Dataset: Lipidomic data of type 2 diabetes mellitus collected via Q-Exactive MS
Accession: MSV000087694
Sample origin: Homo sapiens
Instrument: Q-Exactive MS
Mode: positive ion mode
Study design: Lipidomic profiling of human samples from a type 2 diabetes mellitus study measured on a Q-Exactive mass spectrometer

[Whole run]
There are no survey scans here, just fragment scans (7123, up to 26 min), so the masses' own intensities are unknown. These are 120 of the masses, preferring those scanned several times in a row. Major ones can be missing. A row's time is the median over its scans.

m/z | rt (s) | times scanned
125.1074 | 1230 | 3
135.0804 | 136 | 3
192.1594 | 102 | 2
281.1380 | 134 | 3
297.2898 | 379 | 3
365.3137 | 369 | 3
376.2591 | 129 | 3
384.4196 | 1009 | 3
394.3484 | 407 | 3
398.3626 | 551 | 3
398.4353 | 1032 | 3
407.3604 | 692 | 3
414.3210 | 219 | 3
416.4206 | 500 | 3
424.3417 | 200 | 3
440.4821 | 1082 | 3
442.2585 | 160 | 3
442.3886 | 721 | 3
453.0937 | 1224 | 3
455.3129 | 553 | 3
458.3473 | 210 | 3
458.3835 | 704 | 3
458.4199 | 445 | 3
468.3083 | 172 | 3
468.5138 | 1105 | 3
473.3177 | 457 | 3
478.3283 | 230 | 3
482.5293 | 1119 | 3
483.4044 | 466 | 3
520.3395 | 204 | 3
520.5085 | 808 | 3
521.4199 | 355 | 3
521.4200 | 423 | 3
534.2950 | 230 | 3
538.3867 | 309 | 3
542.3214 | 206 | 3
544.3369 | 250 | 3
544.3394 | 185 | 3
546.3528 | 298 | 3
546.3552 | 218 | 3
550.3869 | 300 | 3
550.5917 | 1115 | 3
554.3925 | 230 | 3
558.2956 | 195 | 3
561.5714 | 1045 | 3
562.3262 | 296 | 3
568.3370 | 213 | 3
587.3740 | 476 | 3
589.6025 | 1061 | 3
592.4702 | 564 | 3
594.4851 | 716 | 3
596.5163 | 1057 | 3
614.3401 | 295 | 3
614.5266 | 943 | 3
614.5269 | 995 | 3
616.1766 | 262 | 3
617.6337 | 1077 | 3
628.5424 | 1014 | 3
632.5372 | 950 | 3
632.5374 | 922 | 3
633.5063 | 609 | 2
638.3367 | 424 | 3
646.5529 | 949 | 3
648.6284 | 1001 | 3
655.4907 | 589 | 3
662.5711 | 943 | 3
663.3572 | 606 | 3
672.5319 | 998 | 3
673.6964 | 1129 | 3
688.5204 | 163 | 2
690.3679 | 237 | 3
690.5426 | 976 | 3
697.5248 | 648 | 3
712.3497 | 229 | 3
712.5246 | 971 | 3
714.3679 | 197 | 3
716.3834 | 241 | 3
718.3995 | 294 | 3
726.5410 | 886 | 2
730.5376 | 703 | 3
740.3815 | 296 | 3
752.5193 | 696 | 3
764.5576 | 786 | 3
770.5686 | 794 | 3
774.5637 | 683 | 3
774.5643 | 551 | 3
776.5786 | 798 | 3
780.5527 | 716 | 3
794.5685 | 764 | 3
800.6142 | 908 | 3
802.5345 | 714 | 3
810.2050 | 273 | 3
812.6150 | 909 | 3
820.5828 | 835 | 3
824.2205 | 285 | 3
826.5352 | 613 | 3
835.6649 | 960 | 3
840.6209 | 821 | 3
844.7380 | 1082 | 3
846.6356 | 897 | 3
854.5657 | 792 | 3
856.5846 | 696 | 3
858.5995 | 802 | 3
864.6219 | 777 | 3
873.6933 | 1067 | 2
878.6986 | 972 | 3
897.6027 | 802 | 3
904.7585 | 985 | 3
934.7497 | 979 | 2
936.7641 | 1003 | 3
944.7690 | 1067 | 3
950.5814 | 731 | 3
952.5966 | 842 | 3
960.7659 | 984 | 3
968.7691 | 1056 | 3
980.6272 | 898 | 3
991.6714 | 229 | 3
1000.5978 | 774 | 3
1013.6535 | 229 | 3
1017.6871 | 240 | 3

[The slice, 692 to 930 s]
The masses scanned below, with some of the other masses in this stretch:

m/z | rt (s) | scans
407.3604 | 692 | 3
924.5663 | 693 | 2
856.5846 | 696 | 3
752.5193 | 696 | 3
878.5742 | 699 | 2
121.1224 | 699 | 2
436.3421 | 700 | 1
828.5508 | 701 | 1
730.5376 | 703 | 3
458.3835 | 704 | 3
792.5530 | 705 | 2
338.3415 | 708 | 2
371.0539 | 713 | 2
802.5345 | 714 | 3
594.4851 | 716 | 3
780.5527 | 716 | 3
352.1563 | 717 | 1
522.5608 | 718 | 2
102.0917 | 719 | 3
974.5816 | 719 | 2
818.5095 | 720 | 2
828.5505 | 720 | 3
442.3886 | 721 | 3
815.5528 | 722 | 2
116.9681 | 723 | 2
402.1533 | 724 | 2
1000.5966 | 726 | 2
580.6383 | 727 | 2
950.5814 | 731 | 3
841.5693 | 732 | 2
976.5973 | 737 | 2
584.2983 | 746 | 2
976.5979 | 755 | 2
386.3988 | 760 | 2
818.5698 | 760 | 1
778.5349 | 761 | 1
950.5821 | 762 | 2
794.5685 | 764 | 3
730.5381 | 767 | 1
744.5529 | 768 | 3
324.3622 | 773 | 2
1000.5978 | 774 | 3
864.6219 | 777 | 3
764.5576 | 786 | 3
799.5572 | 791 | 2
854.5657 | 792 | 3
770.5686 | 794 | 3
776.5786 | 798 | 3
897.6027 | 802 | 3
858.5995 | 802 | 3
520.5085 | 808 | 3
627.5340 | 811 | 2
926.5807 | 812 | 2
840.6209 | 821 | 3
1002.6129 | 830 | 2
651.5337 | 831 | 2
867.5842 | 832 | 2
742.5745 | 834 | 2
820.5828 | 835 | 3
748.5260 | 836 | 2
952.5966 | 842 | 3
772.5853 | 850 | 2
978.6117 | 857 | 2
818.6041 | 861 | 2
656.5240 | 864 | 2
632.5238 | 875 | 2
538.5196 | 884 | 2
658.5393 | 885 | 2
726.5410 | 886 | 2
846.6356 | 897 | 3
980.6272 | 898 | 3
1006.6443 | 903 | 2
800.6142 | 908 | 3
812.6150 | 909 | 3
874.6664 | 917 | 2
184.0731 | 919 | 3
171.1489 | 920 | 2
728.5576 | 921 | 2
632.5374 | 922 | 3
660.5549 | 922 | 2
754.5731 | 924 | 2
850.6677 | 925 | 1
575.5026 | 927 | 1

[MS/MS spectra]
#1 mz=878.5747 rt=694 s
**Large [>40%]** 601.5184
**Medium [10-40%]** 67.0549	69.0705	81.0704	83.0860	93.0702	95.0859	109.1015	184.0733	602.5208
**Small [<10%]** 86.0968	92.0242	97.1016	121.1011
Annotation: Ion formula probably C45H85NO13P+.
Assigned peaks: 67.0549 C5H7+; 69.0705 C5H9+; 81.0704 C6H9+; 83.0860 C6H11+; 93.0702 C7H9+; 95.0859 C7H11+; 97.1016 C7H13+; 109.1015 C8H13+; 121.1011 C9H13+; 184.0733 C5H15NO4P+

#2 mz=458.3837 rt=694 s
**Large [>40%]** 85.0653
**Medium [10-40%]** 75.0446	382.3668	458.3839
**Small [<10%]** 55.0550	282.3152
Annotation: Ion formula probably C26H52NO5+.
Assigned peaks: 55.0550 C4H7+; 75.0446 C3H7O2+; 85.0653 C5H9O+; 458.3839 precursor

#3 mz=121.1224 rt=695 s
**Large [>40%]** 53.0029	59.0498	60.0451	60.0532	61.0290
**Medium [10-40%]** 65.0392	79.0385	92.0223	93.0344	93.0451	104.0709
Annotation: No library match. No formula scored well.

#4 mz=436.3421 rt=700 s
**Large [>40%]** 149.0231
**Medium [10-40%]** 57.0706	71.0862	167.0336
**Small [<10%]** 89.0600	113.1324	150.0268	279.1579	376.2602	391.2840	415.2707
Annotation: Ion C26H46NO4+, likely [M+NH4]+ of C26H42O4; structure open.
Ranked candidates for C26H42O4 [M+NH4]+: 0.11 Dinonyl phthalate, CCCCCCCCCOC(=O)c1ccccc1C(=O)OCCCCCCCCC; 0.05 Octyl decyl phthalate, CCCCCCCCCCOC(=O)c1ccccc1C(=O)OCCCCCCCC; 0.04 1-O-heptyl 2-O-undecyl benzene-1,2-dicarboxylate, CCCCCCCCCCCOC(=O)c1ccccc1C(=O)OCCCCCCC; 0.03 bis(2-ethylheptyl) benzene-1,2-dicarboxylate, CCCCCC(CC)COC(=O)c1ccccc1C(=O)OCC(CC)CCCCC; 0.77 something else
Assigned peaks: 57.0706 C4H9+; 71.0862 C5H11+; 149.0231 C8H5O3+; 167.0336 C8H7O4+

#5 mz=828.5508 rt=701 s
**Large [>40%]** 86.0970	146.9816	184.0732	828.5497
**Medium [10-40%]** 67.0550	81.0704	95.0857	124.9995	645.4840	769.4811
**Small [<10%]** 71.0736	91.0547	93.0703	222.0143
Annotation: Ion C46H80NNaO8P+, likely [M+Na]+ of C46H80NO8P; structure open.
Assigned peaks: 67.0550 C5H7+; 81.0704 C6H9+; 86.0970 C5H12N+; 91.0547 C7H7+; 93.0703 C7H9+; 95.0857 C7H11+; 146.9816 C2H5NaO4P+; 222.0143 C4H10NNaO6P+; 645.4840 C34H71NaO7P+ (C12H9NO lost); 769.4811 C43H71NaO8P+ (C3H9N lost); 828.5497 precursor

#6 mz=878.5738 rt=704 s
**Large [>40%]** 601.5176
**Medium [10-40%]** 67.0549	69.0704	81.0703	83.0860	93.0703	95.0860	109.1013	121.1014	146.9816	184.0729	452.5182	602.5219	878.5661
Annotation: Ion formula probably C45H85NO13P+.
Assigned peaks: 67.0549 C5H7+; 69.0704 C5H9+; 81.0703 C6H9+; 83.0860 C6H11+; 93.0703 C7H9+; 95.0860 C7H11+; 109.1013 C8H13+; 121.1014 C9H13+; 184.0729 C5H15NO4P+

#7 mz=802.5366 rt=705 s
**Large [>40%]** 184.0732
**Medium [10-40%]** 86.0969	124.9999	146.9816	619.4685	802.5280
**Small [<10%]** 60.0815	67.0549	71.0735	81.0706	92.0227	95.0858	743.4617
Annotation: Ion formula probably C44H78NNaO8P+.
Assigned peaks: 60.0815 C3H10N+; 86.0969 C5H12N+; 146.9816 C2H5NaO4P+; 619.4685 C32H69NaO7P+ (C12H9NO lost); 743.4617 C41H69NaO8P+ (C3H9N lost)

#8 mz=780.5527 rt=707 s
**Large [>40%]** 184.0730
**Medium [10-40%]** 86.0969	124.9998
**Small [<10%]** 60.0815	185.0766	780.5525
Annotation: phosphatidylcholine; PC 36:5; C44H78NO8P; [M+H]+. Only the total of carbons and double bonds is known.
Assigned peaks: 86.0969 C5H12N+; 124.9998 C2H6O4P+; 184.0730 C5H15NO4P+; 780.5525 precursor

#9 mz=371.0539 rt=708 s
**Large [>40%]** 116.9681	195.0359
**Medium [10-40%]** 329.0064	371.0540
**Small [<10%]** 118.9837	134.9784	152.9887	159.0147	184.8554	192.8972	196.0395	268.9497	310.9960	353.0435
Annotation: Reads as metal adduct ion.

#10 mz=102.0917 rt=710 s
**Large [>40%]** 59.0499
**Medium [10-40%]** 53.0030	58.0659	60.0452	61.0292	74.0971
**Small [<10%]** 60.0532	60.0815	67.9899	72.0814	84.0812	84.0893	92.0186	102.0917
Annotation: Ion formula probably C5H12NO+. May be an in-source fragment.
Assigned peaks: 58.0659 C3H8N+ (C2H4O lost); 59.0499 C3H7O+ (C2H5N lost); 60.0452 C2H6NO+ (C3H6 lost); 72.0814 C4H10N+ (CH2O lost); 74.0971 C4H12N+ (CO lost); 84.0812 C5H10N+ (H2O lost); 102.0917 precursor

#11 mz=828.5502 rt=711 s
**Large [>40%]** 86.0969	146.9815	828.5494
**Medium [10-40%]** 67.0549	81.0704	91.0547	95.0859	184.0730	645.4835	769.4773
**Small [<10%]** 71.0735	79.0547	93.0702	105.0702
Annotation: Ion C46H80NNaO8P+, likely [M+Na]+ of C46H80NO8P; structure open.
Assigned peaks: 67.0549 C5H7+; 79.0547 C6H7+; 81.0704 C6H9+; 86.0969 C5H12N+; 91.0547 C7H7+; 93.0702 C7H9+; 95.0859 C7H11+; 105.0702 C8H9+; 146.9815 C2H5NaO4P+; 645.4835 C34H71NaO7P+ (C12H9NO lost); 769.4773 C43H71NaO8P+ (C3H9N lost); 828.5494 precursor

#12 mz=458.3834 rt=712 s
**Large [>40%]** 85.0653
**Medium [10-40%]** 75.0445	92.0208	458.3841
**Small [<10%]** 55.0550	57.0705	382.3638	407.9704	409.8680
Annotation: Ion formula probably C26H52NO5+.
Assigned peaks: 55.0550 C4H7+; 57.0705 C4H9+; 75.0445 C3H7O2+; 85.0653 C5H9O+; 458.3841 precursor

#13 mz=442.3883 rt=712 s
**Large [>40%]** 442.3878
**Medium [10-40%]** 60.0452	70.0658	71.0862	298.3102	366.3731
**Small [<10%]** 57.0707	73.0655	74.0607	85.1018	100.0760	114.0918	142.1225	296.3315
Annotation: Ion formula probably C26H52NO4+.
Assigned peaks: 57.0707 C4H9+; 60.0452 C2H6NO+; 70.0658 C4H8N+; 71.0862 C5H11+; 73.0655 C4H9O+; 74.0607 C3H8NO+; 85.1018 C6H13+; 100.0760 C5H10NO+; 114.0918 C6H12NO+; 142.1225 C8H16NO+; 296.3315 C20H42N+ (C6H10O4 lost); 298.3102 C19H40NO+ (C7H12O3 lost); 366.3731 C24H48NO+ (C2H4O3 lost); 442.3878 precursor

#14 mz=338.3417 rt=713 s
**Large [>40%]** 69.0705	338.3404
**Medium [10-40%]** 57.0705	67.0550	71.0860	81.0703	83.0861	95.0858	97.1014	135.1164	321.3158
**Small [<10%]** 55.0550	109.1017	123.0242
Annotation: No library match. Ranked ion formulas (unconfirmed): C22H44NO+, score 0.83. Top candidate: [M+H]+ of C22H43NO. Under C22H44NO+: fragments: 321.3158 C22H41O+, 135.1164 C10H15+, 109.1017 C8H13+, 97.1014 C7H13+, 95.0858 C7H11+, 83.0861 C6H11+, 81.0703 C6H9+, 71.0860 C5H11+, 69.0705 C5H9+, 67.0550 C5H7+, 57.0705 C4H9+, 55.0550 C4H7+. Neutral losses: NH3 to 321.3158.

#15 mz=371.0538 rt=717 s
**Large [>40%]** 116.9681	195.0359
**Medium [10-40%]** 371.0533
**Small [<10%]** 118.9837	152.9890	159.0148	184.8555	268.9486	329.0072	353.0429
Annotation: Reads as metal adduct ion.

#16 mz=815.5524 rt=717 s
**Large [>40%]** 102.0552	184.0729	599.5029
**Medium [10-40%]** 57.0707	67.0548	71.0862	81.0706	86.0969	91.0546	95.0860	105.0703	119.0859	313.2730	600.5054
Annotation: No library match. No formula scored well. By mass alone: 119.0859 C9H11+, 105.0703 C8H9+, 102.0552 C4H8NO2+, 95.0860 C7H11+, 91.0546 C7H7+, 86.0969 C5H12N+, 81.0706 C6H9+, 71.0862 C5H11+, 67.0548 C5H7+.

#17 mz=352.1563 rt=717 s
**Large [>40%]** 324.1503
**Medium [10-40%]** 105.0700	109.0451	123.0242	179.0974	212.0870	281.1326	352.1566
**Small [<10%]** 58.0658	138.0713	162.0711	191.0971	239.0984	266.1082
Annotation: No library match. No formula scored well. By mass alone: 105.0700 C8H9+, 58.0658 C3H8N+.

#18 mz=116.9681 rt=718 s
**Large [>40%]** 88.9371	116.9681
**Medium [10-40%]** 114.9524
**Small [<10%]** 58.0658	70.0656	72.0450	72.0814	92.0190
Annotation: Reads as inorganic or metal-containing ion.

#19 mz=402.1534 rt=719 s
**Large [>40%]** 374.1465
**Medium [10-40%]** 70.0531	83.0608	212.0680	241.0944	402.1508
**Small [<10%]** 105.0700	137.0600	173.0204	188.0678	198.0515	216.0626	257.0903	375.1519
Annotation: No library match. No formula scored well. By mass alone: 105.0700 C8H9+, 83.0608 C4H7N2+.

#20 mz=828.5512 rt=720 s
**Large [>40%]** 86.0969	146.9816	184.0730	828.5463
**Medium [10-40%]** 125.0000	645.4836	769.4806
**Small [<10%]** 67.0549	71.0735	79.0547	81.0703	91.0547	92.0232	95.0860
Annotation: Ion formula probably C46H80NNaO8P+. Class: Glycerophospholipids.
Assigned peaks: 67.0549 C5H7+; 79.0547 C6H7+; 81.0703 C6H9+; 86.0969 C5H12N+; 91.0547 C7H7+; 95.0860 C7H11+; 146.9816 C2H5NaO4P+; 645.4836 C34H71NaO7P+ (C12H9NO lost); 769.4806 C43H71NaO8P+ (C3H9N lost); 828.5463 precursor

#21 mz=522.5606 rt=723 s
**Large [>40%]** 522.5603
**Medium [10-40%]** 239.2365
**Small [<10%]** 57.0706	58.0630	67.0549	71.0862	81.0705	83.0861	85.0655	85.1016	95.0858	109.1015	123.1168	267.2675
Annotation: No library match. No formula scored well. By mass alone: 123.1168 C9H15+, 109.1015 C8H13+, 95.0858 C7H11+, 85.1016 C6H13+, 85.0655 C5H9O+, 83.0861 C6H11+, 81.0705 C6H9+, 71.0862 C5H11+, 67.0549 C5H7+.

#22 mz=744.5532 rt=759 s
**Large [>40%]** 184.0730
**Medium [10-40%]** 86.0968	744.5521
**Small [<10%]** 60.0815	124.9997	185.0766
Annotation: The ion is C41H79NO8P+.
Assigned peaks: 86.0968 C5H12N+; 124.9997 C2H6O4P+; 184.0730 C5H15NO4P+; 744.5521 precursor

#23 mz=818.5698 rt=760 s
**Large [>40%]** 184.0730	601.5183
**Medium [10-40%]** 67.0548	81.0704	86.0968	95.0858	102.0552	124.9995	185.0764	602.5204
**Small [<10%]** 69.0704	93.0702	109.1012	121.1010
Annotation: Formula only (level 4): ion C47H81NO8P+; adduct uncertain.
Assigned peaks: 67.0548 C5H7+; 69.0704 C5H9+; 81.0704 C6H9+; 86.0968 C5H12N+; 93.0702 C7H9+; 95.0858 C7H11+; 102.0552 C4H8NO2+; 109.1012 C8H13+; 121.1010 C9H13+; 124.9995 C2H6O4P+; 184.0730 C5H15NO4P+

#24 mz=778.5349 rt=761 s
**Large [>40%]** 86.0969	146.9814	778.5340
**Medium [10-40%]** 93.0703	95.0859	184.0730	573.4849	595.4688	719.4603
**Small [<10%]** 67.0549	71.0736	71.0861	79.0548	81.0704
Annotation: Ion C42H78NNaO8P+, likely [M+Na]+ of C42H78NO8P; structure open. Class: Glycerophospholipids.
Assigned peaks: 67.0549 C5H7+; 71.0861 C5H11+; 79.0548 C6H7+; 81.0704 C6H9+; 86.0969 C5H12N+; 93.0703 C7H9+; 95.0859 C7H11+; 146.9814 C2H5NaO4P+; 573.4849 C35H66NaO4+; 778.5340 precursor

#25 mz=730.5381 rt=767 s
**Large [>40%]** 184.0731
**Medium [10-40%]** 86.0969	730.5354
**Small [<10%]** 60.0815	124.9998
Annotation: Level 3: PC 32:2 | C40H76NO8P | [M+H]+.
Assigned peaks: 86.0969 C5H12N+; 124.9998 C2H6O4P+; 184.0731 C5H15NO4P+; 730.5354 precursor

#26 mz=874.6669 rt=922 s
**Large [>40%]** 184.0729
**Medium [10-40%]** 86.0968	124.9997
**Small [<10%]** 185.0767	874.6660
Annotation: Level 3: PC O-44:7 | C52H92NO7P | [M+H]+.
Assigned peaks: 86.0968 C5H12N+; 124.9997 C2H6O4P+; 184.0729 C5H15NO4P+; 874.6660 precursor

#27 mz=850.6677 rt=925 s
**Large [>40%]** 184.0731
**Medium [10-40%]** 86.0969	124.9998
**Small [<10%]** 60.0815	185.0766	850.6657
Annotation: Lipid: PC O-42:5 (C50H92NO7P, [M+H]+).
Assigned peaks: 86.0969 C5H12N+; 124.9998 C2H6O4P+; 184.0731 C5H15NO4P+; 850.6657 precursor

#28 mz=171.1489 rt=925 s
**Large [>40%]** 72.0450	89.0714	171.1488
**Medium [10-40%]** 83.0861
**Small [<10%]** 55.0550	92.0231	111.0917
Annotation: Ion C9H19N2O+, likely [M+H]+ of C9H18N2O; structure open.
Ranked candidates for C9H18N2O [M+H]+: 0.28 3-Cyclohexyl-1,1-dimethylurea, CN(C)C(=O)NC1CCCCC1; 0.72 something else
Assigned peaks: 72.0450 C3H6NO+ (C6H13N lost); 83.0861 C6H11+ (C3H8N2O lost); 89.0714 C3H9N2O+ (C6H10 lost); 171.1488 precursor

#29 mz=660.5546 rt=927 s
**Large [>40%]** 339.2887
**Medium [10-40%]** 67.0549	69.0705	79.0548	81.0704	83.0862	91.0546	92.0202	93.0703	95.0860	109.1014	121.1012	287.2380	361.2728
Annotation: Level 3: DG 18:1_20:4 | C41H70O5 | [M+NH4]+. Chain lengths come from the fragments; sn-positions and double-bond positions are open.
Assigned peaks: 67.0549 C5H7+; 69.0705 C5H9+; 79.0548 C6H7+; 81.0704 C6H9+; 83.0862 C6H11+; 91.0546 C7H7+; 93.0703 C7H9+; 95.0860 C7H11+; 109.1014 C8H13+; 121.1012 C9H13+; 287.2380 C20H31O+

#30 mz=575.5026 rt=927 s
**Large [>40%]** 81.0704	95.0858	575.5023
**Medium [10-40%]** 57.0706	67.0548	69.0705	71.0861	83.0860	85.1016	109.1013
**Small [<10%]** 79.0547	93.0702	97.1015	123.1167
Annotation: The ion is C37H67O4+.
Assigned peaks: 57.0706 C4H9+; 67.0548 C5H7+; 69.0705 C5H9+; 71.0861 C5H11+; 79.0547 C6H7+; 81.0704 C6H9+; 83.0860 C6H11+; 85.1016 C6H13+; 93.0702 C7H9+; 95.0858 C7H11+; 97.1015 C7H13+; 109.1013 C8H13+; 123.1167 C9H15+; 575.5023 precursor

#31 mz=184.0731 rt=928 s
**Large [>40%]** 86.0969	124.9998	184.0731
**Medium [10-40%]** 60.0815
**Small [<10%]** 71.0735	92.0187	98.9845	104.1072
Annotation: The ion is C5H15NO4P+.
Assigned peaks: 60.0815 C3H10N+ (C2H5O4P lost); 86.0969 C5H12N+ (H3PO4 lost); 98.9845 H4O4P+ (C5H11N lost); 124.9998 C2H6O4P+ (C3H9N lost); 184.0731 precursor

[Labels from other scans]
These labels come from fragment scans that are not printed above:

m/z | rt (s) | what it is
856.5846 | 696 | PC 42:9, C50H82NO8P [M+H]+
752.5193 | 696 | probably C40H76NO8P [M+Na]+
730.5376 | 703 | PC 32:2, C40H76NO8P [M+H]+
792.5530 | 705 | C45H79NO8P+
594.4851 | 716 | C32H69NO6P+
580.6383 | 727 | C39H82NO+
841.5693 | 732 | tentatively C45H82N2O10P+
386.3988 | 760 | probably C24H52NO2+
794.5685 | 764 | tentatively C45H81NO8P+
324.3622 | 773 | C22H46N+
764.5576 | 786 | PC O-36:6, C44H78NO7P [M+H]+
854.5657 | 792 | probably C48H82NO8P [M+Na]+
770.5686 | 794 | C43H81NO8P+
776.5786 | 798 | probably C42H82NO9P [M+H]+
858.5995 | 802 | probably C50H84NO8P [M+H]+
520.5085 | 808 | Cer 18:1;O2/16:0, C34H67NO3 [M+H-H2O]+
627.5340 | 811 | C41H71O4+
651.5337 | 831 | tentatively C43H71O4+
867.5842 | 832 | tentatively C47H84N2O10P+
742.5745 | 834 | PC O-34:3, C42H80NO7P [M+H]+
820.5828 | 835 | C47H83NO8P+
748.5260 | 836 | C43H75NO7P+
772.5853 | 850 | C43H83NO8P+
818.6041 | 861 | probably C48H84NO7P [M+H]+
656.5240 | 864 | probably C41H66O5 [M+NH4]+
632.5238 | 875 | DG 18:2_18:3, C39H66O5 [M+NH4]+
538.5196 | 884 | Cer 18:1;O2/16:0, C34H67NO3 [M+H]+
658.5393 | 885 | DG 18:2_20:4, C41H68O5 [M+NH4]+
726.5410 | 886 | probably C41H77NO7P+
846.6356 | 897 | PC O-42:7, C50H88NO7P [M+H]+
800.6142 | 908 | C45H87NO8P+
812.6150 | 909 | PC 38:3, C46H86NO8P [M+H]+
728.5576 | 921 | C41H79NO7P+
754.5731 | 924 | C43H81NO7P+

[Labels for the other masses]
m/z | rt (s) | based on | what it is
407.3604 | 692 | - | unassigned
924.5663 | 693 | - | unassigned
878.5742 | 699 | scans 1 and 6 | tentatively C45H85NO13P+
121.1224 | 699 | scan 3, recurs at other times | unassigned (perhaps background, or a peak's tail)
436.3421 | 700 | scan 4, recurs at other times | probably C26H42O4 [M+NH4]+ (perhaps background, or a peak's tail)
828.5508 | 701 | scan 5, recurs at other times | probably C46H80NO8P [M+Na]+ (perhaps background, or a peak's tail)
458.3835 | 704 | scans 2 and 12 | tentatively C26H52NO5+
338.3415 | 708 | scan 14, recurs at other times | unassigned (perhaps background, or a peak's tail)
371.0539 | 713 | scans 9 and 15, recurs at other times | probably a metal adduct ion (perhaps background, or a peak's tail)
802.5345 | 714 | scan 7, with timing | probably [M+Na]+ of the molecule that gives 780.5527 (PC 36:5)
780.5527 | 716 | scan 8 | PC 36:5, C44H78NO8P [M+H]+
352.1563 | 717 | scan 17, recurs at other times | unassigned (perhaps background, or a peak's tail)
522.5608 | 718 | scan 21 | unassigned
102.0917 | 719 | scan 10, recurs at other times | tentatively C5H12NO+ (perhaps background, or a peak's tail)
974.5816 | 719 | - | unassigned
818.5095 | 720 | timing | probably [M+K]+ of the molecule that gives 780.5527 (PC 36:5)
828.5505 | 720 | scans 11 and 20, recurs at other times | probably C46H80NO8P [M+Na]+ (perhaps background, or a peak's tail)
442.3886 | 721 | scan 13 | tentatively C26H52NO4+
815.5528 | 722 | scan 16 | unassigned
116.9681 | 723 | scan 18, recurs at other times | probably an inorganic or metal-containing ion (perhaps background, or a peak's tail)
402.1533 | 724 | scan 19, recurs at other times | unassigned (perhaps background, or a peak's tail)
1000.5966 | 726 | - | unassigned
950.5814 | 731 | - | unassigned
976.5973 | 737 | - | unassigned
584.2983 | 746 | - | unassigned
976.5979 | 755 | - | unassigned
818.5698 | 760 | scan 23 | C47H81NO8P+
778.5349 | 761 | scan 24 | probably C42H78NO8P [M+Na]+
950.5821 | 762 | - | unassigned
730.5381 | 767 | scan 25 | PC 32:2, C40H76NO8P [M+H]+
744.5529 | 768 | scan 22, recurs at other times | C41H79NO8P+ (perhaps background, or a peak's tail)
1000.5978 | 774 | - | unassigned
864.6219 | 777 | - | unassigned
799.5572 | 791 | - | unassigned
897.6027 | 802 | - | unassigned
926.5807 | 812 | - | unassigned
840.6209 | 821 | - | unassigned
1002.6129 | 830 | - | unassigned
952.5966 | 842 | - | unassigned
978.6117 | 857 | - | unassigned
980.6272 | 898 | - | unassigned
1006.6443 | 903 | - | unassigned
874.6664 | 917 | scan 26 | PC O-44:7, C52H92NO7P [M+H]+
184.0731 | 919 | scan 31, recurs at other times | C5H15NO4P+ (perhaps background, or a peak's tail)
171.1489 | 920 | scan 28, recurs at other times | probably C9H18N2O [M+H]+ (perhaps background, or a peak's tail)
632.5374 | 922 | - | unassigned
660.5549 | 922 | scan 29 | DG 18:1_20:4, C41H70O5 [M+NH4]+
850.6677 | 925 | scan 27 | PC O-42:5, C50H92NO7P [M+H]+
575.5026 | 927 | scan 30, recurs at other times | C37H67O4+ (perhaps background, or a peak's tail)

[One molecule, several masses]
- At 716 s, 3 masses probably come from one molecule, PC 36:5 (C44H78NO8P): 780.5527 [M+H]+, 802.5345 [M+Na]+ and 818.5095 [M+K]+.